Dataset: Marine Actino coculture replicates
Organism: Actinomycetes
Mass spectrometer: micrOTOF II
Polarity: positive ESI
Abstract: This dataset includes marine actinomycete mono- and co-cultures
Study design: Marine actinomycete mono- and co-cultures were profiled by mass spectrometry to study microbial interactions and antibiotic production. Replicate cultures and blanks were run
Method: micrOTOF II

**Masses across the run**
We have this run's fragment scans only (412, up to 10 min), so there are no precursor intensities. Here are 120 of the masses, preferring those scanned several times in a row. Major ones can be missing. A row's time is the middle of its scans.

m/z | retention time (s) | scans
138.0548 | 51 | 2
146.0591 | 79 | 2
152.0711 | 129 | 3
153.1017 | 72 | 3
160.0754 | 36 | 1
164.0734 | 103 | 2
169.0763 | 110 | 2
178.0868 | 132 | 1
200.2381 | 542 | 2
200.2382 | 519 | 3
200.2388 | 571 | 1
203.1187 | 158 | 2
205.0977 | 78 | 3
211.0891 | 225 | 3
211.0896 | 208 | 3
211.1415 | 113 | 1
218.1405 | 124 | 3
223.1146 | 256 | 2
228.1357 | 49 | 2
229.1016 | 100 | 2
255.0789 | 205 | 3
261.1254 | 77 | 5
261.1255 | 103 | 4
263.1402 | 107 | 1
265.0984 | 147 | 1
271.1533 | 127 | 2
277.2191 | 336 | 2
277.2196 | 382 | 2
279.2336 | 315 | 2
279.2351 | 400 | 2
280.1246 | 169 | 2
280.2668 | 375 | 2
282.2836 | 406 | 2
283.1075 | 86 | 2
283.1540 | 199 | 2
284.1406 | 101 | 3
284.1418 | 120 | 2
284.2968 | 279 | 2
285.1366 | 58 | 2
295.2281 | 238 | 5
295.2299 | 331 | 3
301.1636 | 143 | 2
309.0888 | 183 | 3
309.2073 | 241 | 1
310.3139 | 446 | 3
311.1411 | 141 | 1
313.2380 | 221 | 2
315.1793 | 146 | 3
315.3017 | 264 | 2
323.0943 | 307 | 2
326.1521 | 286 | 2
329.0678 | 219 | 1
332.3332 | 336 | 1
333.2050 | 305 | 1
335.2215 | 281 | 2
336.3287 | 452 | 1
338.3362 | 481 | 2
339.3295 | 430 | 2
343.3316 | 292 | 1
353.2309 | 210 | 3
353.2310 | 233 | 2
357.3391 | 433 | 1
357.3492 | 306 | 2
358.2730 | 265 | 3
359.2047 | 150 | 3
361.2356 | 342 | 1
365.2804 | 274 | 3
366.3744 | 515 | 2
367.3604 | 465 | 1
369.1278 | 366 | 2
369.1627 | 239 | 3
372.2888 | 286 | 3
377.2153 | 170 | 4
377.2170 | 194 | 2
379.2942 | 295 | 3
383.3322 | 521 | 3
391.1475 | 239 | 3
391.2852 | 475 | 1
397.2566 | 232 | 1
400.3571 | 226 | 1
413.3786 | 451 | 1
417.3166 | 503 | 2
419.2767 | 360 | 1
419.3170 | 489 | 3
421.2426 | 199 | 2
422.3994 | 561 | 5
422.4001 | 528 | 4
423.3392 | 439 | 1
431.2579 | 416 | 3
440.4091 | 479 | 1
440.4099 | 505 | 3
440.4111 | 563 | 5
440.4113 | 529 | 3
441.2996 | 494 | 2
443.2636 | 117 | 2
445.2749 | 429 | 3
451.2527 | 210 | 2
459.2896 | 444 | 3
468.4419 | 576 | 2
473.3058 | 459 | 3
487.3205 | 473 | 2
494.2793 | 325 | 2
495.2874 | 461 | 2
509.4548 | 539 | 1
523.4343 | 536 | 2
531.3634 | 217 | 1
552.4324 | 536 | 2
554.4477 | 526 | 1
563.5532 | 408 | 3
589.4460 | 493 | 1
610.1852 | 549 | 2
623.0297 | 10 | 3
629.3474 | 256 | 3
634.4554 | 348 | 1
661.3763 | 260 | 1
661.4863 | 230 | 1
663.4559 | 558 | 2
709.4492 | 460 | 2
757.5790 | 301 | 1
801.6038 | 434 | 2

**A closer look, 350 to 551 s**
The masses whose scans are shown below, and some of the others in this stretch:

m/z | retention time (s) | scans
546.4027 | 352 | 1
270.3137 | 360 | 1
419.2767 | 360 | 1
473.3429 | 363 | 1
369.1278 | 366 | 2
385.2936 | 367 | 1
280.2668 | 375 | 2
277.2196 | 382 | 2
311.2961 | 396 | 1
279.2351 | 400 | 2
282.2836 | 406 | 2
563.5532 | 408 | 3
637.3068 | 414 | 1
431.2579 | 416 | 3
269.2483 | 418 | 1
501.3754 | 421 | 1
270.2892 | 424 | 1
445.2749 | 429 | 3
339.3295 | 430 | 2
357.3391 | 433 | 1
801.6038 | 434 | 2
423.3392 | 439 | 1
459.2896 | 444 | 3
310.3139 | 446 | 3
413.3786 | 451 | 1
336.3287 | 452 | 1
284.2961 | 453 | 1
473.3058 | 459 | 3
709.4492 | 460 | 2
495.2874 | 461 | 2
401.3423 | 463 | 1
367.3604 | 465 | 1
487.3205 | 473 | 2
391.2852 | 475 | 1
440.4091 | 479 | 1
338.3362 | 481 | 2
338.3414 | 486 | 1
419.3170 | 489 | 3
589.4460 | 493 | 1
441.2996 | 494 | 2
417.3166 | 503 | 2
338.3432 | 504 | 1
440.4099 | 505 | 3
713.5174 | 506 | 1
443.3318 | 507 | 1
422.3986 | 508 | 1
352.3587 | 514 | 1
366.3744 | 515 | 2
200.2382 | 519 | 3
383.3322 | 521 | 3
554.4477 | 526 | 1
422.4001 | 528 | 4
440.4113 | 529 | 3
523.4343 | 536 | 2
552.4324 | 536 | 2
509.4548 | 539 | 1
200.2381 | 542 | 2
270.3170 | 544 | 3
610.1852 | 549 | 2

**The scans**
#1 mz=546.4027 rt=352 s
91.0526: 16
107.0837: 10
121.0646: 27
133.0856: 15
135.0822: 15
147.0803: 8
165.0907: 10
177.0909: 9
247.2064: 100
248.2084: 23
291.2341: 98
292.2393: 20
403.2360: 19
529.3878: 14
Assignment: Tentative composition C29H56NO8+.
Assigned peaks: 91.0526 C7H7+; 107.0837 C8H11+; 121.0646 C8H9O+; 135.0822 C9H11O+; 147.0803 C10H11O+; 165.0907 C10H13O2+; 177.0909 C11H13O2+; 247.2064 C17H27O+; 291.2341 C19H31O2+; 403.2360 C20H35O8+

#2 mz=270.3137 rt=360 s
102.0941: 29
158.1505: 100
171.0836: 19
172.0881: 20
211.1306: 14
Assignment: Tentative composition C18H40N+.

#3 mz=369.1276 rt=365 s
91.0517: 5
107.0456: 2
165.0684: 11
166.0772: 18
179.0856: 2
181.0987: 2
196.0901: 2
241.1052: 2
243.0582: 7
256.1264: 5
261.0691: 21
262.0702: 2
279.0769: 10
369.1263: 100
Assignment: Likely formula C21H21O4P ([M+H]+, ion C21H22O4P+). Class: Organic phosphoric acids and derivatives.
Assigned peaks: 179.0856 C14H11+; 279.0769 C14H16O4P+ (loss of C7H6); 369.1263 precursor
Candidates for C21H21O4P [M+H]+, with the chance of each: Tri-o-tolyl phosphate, Cc1ccccc1OP(=O)(Oc1ccccc1C)Oc1ccccc1C, p=0.21; Tris(4-methylphenyl) phosphate, Cc1ccc(OP(=O)(Oc2ccc(C)cc2)Oc2ccc(C)cc2)cc1, p=0.15; Tri-m-Tolyl Phosphate, Cc1cccc(OP(=O)(Oc2cccc(C)c2)Oc2cccc(C)c2)c1, p=0.11; Cc1ccc(OP(=O)(Oc2cccc(C)c2)Oc2cccc(C)c2)cc1, p=0.03; not listed, p=0.50

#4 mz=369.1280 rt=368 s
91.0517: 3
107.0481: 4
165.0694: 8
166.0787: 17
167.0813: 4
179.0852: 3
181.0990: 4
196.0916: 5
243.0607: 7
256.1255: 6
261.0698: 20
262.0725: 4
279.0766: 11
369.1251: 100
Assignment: Likely formula C21H21O4P ([M+H]+, ion C21H22O4P+). Class: Organic phosphoric acids and derivatives.
Assigned peaks: 107.0481 C7H7O+; 279.0766 C14H16O4P+ (loss of C7H6); 369.1251 precursor
Candidates for C21H21O4P [M+H]+, with the chance of each: Tri-o-tolyl phosphate, Cc1ccccc1OP(=O)(Oc1ccccc1C)Oc1ccccc1C, p=0.21; Tris(4-methylphenyl) phosphate, Cc1ccc(OP(=O)(Oc2ccc(C)cc2)Oc2ccc(C)cc2)cc1, p=0.15; Tri-m-Tolyl Phosphate, Cc1cccc(OP(=O)(Oc2cccc(C)c2)Oc2cccc(C)c2)c1, p=0.11; Cc1ccc(OP(=O)(Oc2cccc(C)c2)Oc2cccc(C)c2)cc1, p=0.03; not listed, p=0.50

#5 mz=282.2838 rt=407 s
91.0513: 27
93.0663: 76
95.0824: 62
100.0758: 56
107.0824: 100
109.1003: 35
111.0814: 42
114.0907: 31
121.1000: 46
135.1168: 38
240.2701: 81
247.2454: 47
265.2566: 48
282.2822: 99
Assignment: Tentative composition C18H36NO+.
Assigned peaks: 100.0758 C5H10NO+; 109.1003 C8H13+; 111.0814 C7H11O+; 114.0907 C6H12NO+; 121.1000 C9H13+; 135.1168 C10H15+; 240.2701 C16H34N+ (loss of C2H2O); 282.2822 precursor

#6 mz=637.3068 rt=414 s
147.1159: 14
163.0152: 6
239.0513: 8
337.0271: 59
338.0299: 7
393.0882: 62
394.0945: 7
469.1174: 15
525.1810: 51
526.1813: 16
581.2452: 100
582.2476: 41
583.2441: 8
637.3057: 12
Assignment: Tentative composition C33H51O8P2+.
Assigned peaks: 147.1159 C11H15+; 163.0152 C5H8O4P+; 393.0882 C15H23O8P2+; 469.1174 C21H27O8P2+; 525.1810 C25H35O8P2+; 581.2452 C29H43O8P2+ (loss of C4H8); 637.3057 precursor
Candidates for C33H50O8P2 [M+H]+, with the chance of each: CC(C)(C)c1ccc(OP2(=O)OCC3(CO2)COP(=O)(Oc2ccc(C(C)(C)C)cc2C(C)(C)C)OC3)c(C(C)(C)C)c1, p=0.47; not listed, p=0.53

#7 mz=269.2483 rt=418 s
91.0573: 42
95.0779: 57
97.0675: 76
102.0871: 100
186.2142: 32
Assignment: Tentative composition C17H33O2+. Much of the strong signal is not assigned to this ion.

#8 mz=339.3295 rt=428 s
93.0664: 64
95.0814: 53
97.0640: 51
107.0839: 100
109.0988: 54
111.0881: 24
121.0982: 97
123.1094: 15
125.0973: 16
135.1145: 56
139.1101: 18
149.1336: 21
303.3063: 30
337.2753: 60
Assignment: Tentative composition C22H43O2+. This ion alone may not settle the call. Much of the strong signal is not assigned to this ion.

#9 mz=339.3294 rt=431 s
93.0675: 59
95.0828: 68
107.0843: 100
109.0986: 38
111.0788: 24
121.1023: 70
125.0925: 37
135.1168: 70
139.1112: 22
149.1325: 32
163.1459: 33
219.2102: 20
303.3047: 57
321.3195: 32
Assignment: Tentative composition C22H43O2+. Much of the strong signal is not assigned to this ion.

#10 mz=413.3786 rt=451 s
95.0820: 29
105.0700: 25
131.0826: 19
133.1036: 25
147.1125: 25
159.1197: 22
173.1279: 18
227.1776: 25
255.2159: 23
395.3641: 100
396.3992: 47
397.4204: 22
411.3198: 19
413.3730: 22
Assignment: Tentative composition C29H49O+. Much of the strong signal is not assigned to this ion.

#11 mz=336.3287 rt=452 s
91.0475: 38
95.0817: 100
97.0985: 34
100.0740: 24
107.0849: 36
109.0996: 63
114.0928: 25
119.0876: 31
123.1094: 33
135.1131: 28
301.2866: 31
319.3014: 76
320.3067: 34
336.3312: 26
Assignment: Tentative composition C22H42NO+.

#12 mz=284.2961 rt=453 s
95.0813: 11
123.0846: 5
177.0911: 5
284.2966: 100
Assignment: Tentative composition C18H38NO+.

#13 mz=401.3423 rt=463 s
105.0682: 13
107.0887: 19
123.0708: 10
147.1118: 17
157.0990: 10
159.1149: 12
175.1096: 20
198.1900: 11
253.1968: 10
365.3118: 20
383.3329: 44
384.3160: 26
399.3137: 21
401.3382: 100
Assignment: Tentative composition C27H45O2+.

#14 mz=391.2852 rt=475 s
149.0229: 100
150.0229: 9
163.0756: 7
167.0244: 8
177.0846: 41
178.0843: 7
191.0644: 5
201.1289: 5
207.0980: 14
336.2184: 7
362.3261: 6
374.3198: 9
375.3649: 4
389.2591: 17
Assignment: Likely formula C24H38O4 ([M+H]+, ion C24H39O4+). Class: Benzene and substituted derivatives.
Assigned peaks: 149.0229 C8H5O3+; 163.0756 C10H11O2+; 201.1289 C14H17O+
Candidates for C24H38O4 [M+H]+, with the chance of each: 2-O-octan-3-yl 1-O-octyl benzene-1,2-dicarboxylate, CCCCCCCCOC(=O)c1ccccc1C(=O)OC(CC)CCCCC, p=0.07; Dioctyl Phthalate, CCCCCCCCOC(=O)c1ccccc1C(=O)OCCCCCCCC, p=0.04; 2-hexadecoxycarbonylbenzoic acid, CCCCCCCCCCCCCCCCOC(=O)c1ccccc1C(=O)O, p=0.04; not listed, p=0.85

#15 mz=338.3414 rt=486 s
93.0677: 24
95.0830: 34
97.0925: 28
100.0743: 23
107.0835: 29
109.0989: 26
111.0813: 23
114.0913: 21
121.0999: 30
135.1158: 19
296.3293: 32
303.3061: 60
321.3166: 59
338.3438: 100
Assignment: Tentatively the lipid FA 22:1 amide (C22H43NO, [M+H]+).
Assigned peaks: 100.0743 C5H10NO+; 111.0813 C7H11O+; 114.0913 C6H12NO+; 121.0999 C9H13+; 135.1158 C10H15+; 296.3293 C20H42N+ (loss of C2H2O); 303.3061 C22H39+ (loss of H2O + NH3); 321.3166 C22H41O+ (loss of NH3); 338.3438 precursor

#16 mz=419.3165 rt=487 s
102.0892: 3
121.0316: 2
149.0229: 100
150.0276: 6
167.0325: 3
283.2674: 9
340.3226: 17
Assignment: Tentative composition C26H43O4+. Class: Benzene and substituted derivatives.
Assigned peaks: 149.0229 C8H5O3+
Candidates for C26H42O4 [M+H]+, with the chance of each: Dinonyl phthalate, CCCCCCCCCOC(=O)c1ccccc1C(=O)OCCCCCCCCC, p=0.08; Octyl decyl phthalate, CCCCCCCCCCOC(=O)c1ccccc1C(=O)OCCCCCCCC, p=0.07; 1-O-heptyl 2-O-(9-methyldecyl) benzene-1,2-dicarboxylate, CCCCCCCOC(=O)c1ccccc1C(=O)OCCCCCCCCC(C)C, p=0.07; Diisononyl phthalate, CC(C)CCCCCCOC(=O)c1ccccc1C(=O)OCCCCCCC(C)C, p=0.06; 2-O-dodecyl 1-O-hexyl benzene-1,2-dicarboxylate, CCCCCCCCCCCCOC(=O)c1ccccc1C(=O)OCCCCCC, p=0.04; not listed, p=0.68

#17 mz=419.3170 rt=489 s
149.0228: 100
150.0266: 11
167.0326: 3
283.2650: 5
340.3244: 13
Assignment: Likely formula C26H42O4 ([M+H]+, ion C26H43O4+). Class: Benzene and substituted derivatives.
Assigned peaks: 149.0228 C8H5O3+; 283.2650 C18H35O2+

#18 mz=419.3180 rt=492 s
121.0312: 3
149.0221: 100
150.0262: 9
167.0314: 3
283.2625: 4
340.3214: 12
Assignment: Tentative composition C26H43O4+.
Assigned peaks: 149.0221 C8H5O3+
Candidates for C26H42O4 [M+H]+, with the chance of each: Octyl decyl phthalate, CCCCCCCCCCOC(=O)c1ccccc1C(=O)OCCCCCCCC, p=0.22; Dinonyl phthalate, CCCCCCCCCOC(=O)c1ccccc1C(=O)OCCCCCCCCC, p=0.06; Diisononyl phthalate, CC(C)CCCCCCOC(=O)c1ccccc1C(=O)OCCCCCCC(C)C, p=0.04; not listed, p=0.68

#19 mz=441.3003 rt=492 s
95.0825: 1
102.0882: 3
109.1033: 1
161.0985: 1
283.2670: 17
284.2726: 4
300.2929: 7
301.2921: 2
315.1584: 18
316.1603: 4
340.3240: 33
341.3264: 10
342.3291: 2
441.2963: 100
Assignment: Composition C26H42NaO4+; not identified further. This ion alone may not settle the call.

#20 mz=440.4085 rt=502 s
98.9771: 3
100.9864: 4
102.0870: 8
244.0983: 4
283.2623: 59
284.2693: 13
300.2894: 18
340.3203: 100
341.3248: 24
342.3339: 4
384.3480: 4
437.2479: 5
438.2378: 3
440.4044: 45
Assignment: Likely formula C27H53NO3 ([M+H]+, ion C27H54NO3+). Class: Fatty Acyls. This scan alone may not settle the call.
Assigned peaks: 283.2623 C18H35O2+; 300.2894 C18H38NO2+; 340.3203 C21H42NO2+; 384.3480 C23H46NO3+ (loss of C4H8)
Candidates for C27H53NO3 [M+H]+, with the chance of each: CCCCCCCCCCCCCCCC(=O)OCCN1C(C)(C)CC(O)CC1(C)C (in silico), p=0.17; not listed, p=0.83

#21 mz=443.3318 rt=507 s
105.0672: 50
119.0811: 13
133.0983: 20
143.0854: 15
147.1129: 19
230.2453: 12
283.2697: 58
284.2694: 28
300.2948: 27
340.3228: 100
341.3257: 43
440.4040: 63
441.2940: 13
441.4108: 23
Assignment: Composition C27H48KO2+; not identified further. This ion alone may not settle the call. Much of the strong signal is not assigned to this ion.

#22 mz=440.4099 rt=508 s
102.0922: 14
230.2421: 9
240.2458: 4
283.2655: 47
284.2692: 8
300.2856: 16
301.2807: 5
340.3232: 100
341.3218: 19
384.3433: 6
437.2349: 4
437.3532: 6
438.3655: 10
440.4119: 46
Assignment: Likely formula C27H53NO3 ([M+H]+, ion C27H54NO3+). This scan alone may not settle the call.
Assigned peaks: 102.0922 C5H12NO+; 283.2655 C18H35O2+; 340.3232 C21H42NO2+; 341.3218 C25H41+; 384.3433 C23H46NO3+ (loss of C4H8); 440.4119 precursor
Candidates for C27H53NO3 [M+H]+, with the chance of each: CCCCCCCCCCCCCCCC(=O)OCCN1C(C)(C)CC(O)CC1(C)C (in silico), p=0.17; not listed, p=0.83

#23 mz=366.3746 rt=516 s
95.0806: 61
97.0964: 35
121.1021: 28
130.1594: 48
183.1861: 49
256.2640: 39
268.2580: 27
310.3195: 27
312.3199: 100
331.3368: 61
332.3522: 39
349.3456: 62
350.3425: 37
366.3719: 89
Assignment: Tentative composition C24H48NO+. Much of the strong signal is not assigned to this ion.

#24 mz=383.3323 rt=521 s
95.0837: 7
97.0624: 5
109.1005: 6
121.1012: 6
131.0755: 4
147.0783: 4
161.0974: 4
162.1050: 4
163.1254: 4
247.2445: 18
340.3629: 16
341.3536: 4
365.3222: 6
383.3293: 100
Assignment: Tentative composition C27H43O+.

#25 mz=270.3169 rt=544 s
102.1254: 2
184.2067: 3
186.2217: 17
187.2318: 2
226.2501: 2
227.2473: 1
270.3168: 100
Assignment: Tentative composition C18H40N+. This scan alone may not settle the call.
Assigned peaks: 184.2067 C12H26N+ (loss of C6H14); 186.2217 C12H28N+ (loss of C6H12); 270.3168 precursor

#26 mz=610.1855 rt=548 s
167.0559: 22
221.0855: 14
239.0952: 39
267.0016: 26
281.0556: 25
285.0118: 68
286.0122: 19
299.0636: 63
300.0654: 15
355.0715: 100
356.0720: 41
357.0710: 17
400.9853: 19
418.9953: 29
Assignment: Reads as siloxane background ion.

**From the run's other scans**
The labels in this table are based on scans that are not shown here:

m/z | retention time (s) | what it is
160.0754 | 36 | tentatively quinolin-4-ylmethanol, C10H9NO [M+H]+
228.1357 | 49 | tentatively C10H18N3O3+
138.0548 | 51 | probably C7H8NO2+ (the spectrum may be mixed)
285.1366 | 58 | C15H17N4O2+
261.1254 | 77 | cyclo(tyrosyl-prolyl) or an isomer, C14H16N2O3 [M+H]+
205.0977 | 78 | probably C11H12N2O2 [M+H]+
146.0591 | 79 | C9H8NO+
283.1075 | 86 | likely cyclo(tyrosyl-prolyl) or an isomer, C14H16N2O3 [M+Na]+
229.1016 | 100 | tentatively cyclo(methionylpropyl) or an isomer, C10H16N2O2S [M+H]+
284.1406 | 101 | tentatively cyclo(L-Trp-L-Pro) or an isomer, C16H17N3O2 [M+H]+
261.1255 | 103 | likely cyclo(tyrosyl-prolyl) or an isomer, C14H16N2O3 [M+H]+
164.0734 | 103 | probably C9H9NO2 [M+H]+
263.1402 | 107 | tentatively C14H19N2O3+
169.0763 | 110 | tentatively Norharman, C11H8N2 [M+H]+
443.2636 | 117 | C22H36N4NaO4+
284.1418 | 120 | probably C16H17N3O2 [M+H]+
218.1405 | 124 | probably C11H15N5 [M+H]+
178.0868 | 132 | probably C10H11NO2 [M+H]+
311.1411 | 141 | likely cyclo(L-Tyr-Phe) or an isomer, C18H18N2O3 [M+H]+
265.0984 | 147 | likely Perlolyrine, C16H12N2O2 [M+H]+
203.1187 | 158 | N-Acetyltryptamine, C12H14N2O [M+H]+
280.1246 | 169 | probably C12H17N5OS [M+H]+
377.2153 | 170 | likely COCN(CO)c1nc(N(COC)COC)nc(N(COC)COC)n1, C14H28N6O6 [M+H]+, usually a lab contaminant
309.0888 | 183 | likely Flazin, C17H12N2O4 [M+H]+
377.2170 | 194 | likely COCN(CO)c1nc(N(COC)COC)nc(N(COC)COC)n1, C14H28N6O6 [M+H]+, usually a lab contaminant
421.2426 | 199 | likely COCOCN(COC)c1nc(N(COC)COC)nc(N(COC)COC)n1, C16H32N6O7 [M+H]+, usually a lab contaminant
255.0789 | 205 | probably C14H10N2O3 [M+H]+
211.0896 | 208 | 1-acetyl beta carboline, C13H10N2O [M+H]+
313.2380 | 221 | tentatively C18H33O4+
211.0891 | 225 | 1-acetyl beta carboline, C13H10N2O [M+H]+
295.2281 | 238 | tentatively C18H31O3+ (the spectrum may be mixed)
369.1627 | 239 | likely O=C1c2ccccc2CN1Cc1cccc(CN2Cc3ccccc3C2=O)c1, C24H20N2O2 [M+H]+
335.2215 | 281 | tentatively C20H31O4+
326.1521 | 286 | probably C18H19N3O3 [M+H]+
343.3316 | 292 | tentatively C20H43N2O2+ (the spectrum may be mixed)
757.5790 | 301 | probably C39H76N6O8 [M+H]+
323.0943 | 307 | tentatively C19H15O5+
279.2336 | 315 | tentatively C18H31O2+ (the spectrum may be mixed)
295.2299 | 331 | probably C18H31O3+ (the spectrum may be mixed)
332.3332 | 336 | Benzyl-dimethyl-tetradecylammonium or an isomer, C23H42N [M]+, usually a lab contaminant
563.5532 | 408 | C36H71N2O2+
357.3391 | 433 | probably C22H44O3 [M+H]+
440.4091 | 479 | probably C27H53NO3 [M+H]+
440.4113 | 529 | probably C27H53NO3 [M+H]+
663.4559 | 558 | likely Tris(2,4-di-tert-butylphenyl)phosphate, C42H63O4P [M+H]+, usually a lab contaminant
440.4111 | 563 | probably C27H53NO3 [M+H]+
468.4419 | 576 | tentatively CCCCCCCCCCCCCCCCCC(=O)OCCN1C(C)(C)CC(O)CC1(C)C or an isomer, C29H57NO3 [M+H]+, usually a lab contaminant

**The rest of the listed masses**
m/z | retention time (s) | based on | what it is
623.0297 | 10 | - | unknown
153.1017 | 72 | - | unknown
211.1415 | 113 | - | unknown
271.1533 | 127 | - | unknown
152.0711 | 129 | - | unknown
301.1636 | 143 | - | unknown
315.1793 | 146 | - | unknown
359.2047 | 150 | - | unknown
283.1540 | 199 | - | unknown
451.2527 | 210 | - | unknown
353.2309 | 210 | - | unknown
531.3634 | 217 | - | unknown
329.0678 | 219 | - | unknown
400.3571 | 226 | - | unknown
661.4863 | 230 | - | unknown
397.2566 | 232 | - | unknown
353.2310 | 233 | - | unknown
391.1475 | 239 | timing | probably [M+Na]+ of the molecule that gives 369.1627 (likely O=C1c2ccccc2CN1Cc1cccc(CN2Cc3ccccc3C2=O)c1)
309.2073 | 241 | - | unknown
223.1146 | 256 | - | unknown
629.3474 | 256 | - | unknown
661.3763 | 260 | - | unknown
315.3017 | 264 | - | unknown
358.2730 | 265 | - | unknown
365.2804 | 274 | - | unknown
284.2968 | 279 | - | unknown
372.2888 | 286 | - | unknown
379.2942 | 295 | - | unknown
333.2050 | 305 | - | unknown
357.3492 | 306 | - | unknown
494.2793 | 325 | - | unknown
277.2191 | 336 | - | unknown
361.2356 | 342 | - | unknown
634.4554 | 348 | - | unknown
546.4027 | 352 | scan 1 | tentatively C29H56NO8+
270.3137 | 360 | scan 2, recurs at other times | tentatively C18H40N+ (perhaps background, or a peak's tail)
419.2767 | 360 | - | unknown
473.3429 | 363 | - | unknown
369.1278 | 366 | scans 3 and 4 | probably C21H21O4P [M+H]+
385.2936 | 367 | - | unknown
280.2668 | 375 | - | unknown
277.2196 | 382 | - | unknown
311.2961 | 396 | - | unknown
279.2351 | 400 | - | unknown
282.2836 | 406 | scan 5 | tentatively C18H36NO+
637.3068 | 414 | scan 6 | tentatively C33H51O8P2+
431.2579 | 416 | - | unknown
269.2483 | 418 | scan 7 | tentatively C17H33O2+ (the spectrum may be mixed)
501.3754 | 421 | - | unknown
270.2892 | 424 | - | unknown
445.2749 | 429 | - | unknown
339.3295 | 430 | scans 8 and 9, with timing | probably [M+H-H2O]+ of the molecule that gives 357.3391 (C22H44O3)
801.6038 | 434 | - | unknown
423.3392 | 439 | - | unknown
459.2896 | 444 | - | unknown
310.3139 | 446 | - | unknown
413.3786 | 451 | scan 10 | tentatively C29H49O+ (the spectrum may be mixed)
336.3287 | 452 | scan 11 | tentatively C22H42NO+
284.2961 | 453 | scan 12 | tentatively C18H38NO+
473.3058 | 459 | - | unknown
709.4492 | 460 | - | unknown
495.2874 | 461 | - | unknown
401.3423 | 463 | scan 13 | tentatively C27H45O2+
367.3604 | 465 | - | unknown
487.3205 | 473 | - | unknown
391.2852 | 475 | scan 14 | probably C24H38O4 [M+H]+
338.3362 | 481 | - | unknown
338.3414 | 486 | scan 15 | tentatively FA 22:1 amide, C22H43NO [M+H]+, usually a lab contaminant
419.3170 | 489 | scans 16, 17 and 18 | probably C26H42O4 [M+H]+
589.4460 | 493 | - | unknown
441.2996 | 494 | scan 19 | probably C26H42NaO4+
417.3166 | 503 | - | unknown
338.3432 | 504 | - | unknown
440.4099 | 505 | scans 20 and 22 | probably C27H53NO3 [M+H]+
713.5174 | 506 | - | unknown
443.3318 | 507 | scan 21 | probably C27H48KO2+ (the spectrum may be mixed)
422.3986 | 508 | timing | probably [M+H-H2O]+ of the molecule that gives 440.4099 (C27H53NO3)
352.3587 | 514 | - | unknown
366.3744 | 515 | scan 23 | tentatively C24H48NO+ (the spectrum may be mixed)
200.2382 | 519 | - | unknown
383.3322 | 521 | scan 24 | tentatively C27H43O+
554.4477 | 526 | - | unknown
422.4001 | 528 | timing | probably [M+H-H2O]+ of the molecule that gives 440.4113 (C27H53NO3)
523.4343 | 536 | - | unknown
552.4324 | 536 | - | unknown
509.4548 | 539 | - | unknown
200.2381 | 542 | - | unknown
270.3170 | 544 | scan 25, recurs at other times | tentatively C18H40N+ (perhaps background, or a peak's tail)
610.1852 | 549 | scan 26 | probably a siloxane background ion
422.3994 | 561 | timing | probably [M+H-H2O]+ of the molecule that gives 440.4111 (C27H53NO3)
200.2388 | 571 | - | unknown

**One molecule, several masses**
- At 239 s, 2 masses probably come from one molecule, likely O=C1c2ccccc2CN1Cc1cccc(CN2Cc3ccccc3C2=O)c1 (C24H20N2O2): 369.1627 [M+H]+ and 391.1475 [M+Na]+.
- At 433 s, 2 masses probably come from one molecule, C22H44O3: 357.3391 [M+H]+ and 339.3295 [M+H-H2O]+.
- At 505 s, 2 masses probably come from one molecule, C27H53NO3: 440.4099 [M+H]+ and 422.3986 [M+H-H2O]+.
- At 529 s, 2 masses probably come from one molecule, C27H53NO3: 440.4113 [M+H]+ and 422.4001 [M+H-H2O]+.
- At 563 s, 2 masses probably come from one molecule, C27H53NO3: 440.4111 [M+H]+ and 422.3994 [M+H-H2O]+.